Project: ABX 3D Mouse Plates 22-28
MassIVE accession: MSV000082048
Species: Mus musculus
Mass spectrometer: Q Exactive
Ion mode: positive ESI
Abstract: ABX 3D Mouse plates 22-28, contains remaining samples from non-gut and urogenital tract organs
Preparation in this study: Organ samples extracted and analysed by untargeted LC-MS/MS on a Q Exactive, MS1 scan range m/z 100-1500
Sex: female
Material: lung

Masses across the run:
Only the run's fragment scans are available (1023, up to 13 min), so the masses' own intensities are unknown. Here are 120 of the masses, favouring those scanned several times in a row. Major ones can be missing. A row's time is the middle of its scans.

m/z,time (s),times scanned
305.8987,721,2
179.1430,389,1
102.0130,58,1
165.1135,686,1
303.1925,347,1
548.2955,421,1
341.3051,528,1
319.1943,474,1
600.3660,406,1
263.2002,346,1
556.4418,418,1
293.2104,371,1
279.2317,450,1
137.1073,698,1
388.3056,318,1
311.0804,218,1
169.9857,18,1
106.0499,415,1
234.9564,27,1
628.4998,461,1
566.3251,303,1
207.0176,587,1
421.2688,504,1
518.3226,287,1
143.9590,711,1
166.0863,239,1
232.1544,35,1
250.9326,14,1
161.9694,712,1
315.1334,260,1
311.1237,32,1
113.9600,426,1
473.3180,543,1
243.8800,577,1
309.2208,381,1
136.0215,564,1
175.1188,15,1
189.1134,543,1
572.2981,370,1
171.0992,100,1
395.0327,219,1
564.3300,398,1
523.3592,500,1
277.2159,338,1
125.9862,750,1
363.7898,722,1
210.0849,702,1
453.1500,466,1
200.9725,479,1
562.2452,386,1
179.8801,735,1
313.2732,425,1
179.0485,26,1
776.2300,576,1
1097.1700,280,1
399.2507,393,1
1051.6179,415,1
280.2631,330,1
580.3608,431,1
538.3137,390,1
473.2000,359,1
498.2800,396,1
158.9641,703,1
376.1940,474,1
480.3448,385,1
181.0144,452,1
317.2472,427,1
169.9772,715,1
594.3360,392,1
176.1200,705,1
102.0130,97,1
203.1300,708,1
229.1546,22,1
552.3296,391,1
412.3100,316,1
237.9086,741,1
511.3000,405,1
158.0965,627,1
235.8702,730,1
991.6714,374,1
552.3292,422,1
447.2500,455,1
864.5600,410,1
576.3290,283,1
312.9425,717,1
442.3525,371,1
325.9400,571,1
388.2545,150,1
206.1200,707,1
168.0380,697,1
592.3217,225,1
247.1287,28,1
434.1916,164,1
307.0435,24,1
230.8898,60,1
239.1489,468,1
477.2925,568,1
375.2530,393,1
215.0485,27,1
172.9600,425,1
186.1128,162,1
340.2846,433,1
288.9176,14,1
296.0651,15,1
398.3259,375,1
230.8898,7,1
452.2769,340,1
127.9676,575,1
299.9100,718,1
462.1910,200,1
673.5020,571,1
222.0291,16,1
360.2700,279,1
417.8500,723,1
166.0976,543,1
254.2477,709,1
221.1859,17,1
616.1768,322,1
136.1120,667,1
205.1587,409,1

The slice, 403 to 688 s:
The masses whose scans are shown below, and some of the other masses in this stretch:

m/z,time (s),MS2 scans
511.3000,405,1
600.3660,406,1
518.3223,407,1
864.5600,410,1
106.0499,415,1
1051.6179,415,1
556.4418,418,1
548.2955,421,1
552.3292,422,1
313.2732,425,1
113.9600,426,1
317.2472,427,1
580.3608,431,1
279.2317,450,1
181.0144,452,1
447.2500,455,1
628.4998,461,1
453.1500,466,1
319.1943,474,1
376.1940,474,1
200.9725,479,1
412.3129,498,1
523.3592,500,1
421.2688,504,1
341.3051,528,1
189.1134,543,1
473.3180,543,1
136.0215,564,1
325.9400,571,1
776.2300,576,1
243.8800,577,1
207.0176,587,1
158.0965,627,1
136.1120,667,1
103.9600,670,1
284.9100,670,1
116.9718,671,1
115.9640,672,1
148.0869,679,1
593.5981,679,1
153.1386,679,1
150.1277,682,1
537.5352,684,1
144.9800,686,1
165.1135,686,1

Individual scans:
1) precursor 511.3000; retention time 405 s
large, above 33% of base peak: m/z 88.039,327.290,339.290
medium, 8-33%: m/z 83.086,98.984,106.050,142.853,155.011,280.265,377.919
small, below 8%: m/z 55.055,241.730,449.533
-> Small ions: 106.050 C3H8NO3+, 88.039 C3H6NO2+, 83.086 C6H11+.

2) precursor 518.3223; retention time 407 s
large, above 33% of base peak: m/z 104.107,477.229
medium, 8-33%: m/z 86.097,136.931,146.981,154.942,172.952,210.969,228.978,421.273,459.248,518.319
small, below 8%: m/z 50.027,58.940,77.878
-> Tentatively the lipid LPC 16:0 (C24H50NO7P, [M+Na]+).
Peaks: 518.319 C24H50NNaO7P+ precursor; 459.248 C21H41NaO7P+; 421.273 C21H42O6P+; 146.981 C2H5NaO4P+; 104.107 C5H14NO+; 86.097 C5H12N+

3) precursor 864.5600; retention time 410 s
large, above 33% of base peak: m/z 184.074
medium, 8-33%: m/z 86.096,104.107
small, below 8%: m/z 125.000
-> Small ions: 104.107 C5H14NO+, 86.096 C5H12N+.

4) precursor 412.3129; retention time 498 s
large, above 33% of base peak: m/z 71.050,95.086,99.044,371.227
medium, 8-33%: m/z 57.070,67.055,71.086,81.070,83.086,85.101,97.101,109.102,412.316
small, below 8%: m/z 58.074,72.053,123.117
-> Tentative composition C24H43O5+. The selected precursor is its M+1 isotope peak.

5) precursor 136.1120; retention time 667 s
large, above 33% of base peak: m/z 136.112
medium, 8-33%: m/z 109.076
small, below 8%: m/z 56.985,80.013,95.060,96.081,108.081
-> Tentative composition C9H14N+.

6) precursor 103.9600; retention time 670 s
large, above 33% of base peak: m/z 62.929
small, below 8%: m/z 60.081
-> Likely inorganic or metal-containing ion. A better scan would help confirm this.

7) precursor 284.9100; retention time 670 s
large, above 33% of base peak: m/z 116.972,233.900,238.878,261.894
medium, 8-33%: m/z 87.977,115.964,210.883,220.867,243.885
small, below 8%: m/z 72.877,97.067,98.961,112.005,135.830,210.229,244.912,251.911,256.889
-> Likely inorganic or metal-containing ion.

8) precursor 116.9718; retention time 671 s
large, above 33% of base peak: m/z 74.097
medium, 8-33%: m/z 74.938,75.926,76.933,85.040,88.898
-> Likely inorganic or metal-containing ion.

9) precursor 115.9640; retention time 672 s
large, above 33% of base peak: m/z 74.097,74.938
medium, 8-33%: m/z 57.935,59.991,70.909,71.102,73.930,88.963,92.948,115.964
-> Likely inorganic or metal-containing ion.

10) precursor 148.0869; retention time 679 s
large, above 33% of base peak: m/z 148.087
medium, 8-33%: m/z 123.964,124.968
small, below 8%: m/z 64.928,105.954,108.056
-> Tentative composition C8H10N3+. A better scan would help confirm this.

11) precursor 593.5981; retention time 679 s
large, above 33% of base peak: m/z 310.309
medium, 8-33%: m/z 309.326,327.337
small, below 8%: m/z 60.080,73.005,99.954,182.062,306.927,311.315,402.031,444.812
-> Likely CCCCCCCCCCCCCCCCCC(=O)NCCNC(=O)CCCCCCCCCCCCCCCCC or a close isomer (C38H76N2O2, [M+H]+).
Peaks: 327.337 C20H43N2O+; 310.309 C20H40NO+; 309.326 C20H41N2+

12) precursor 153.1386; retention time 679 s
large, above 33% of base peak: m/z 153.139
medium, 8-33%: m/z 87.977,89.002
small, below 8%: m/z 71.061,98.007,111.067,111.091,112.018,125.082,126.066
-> Ion formula C9H17N2+; adduct and structure open. A better scan would help confirm this.

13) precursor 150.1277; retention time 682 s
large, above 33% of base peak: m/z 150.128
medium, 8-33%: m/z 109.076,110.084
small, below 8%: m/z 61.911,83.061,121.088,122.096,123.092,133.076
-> Ion formula C10H16N+; adduct and structure open.

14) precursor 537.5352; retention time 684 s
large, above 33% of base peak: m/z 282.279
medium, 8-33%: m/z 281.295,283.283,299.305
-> [M+H]+ of C34H68N2O2; a weak lead is N-[2-(hexadecanoylamino)ethyl]hexadecanamide, CCCCCCCCCCCCCCCC(=O)NCCNC(=O)CCCCCCCCCCCCCCC or something close to it.
Peaks: 299.305 C18H39N2O+; 282.279 C18H36NO+; 281.295 C18H37N2+

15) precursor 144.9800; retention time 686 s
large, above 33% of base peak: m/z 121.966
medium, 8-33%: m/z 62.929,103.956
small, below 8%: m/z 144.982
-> Likely inorganic or metal-containing ion. A better scan would help confirm this.

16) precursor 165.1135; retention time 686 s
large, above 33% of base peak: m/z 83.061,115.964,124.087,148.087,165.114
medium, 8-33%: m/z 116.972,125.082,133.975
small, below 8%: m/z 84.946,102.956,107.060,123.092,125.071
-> Tentative composition C8H13N4+.

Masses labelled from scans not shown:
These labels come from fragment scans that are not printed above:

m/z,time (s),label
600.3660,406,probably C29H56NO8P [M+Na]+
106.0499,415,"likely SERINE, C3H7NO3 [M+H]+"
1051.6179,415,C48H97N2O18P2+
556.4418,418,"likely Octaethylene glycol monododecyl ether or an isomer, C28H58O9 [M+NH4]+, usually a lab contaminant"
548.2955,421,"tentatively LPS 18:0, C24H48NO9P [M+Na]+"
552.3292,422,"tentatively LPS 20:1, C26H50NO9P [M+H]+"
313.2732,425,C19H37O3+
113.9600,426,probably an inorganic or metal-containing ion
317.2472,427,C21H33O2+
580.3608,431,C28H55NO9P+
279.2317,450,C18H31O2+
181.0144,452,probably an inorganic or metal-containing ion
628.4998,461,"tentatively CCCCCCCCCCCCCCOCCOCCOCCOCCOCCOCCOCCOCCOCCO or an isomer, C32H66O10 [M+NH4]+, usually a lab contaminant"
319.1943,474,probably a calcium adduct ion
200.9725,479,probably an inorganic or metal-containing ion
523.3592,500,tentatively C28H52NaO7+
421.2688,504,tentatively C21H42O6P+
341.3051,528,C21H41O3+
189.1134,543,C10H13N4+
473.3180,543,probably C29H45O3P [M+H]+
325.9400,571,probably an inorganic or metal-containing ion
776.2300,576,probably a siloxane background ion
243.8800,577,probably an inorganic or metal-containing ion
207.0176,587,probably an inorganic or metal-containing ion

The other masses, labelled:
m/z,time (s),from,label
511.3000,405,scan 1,unlabelled
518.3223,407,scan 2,"tentatively LPC 16:0, C24H50NO7P [M+Na]+"
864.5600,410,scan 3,unlabelled
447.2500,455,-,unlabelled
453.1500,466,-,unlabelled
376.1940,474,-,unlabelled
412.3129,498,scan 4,perhaps an isotope peak of C24H43O5+
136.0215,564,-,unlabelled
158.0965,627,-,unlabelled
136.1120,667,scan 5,tentatively C9H14N+
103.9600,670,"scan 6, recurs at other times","probably an inorganic or metal-containing ion (perhaps background, or a peak's tail)"
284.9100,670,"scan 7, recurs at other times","probably an inorganic or metal-containing ion (perhaps background, or a peak's tail)"
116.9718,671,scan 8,probably an inorganic or metal-containing ion
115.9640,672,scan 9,probably an inorganic or metal-containing ion
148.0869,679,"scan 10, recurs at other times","tentatively C8H10N3+ (perhaps background, or a peak's tail)"
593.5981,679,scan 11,"likely CCCCCCCCCCCCCCCCCC(=O)NCCNC(=O)CCCCCCCCCCCCCCCCC or an isomer, C38H76N2O2 [M+H]+, usually a lab contaminant"
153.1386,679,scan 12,probably C9H17N2+
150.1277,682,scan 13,probably C10H16N+
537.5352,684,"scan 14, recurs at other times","tentatively N-[2-(hexadecanoylamino)ethyl]hexadecanamide or an isomer, C34H68N2O2 [M+H]+, usually a lab contaminant (perhaps background, or a peak's tail)"
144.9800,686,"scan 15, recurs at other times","probably an inorganic or metal-containing ion (perhaps background, or a peak's tail)"
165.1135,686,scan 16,tentatively C8H13N4+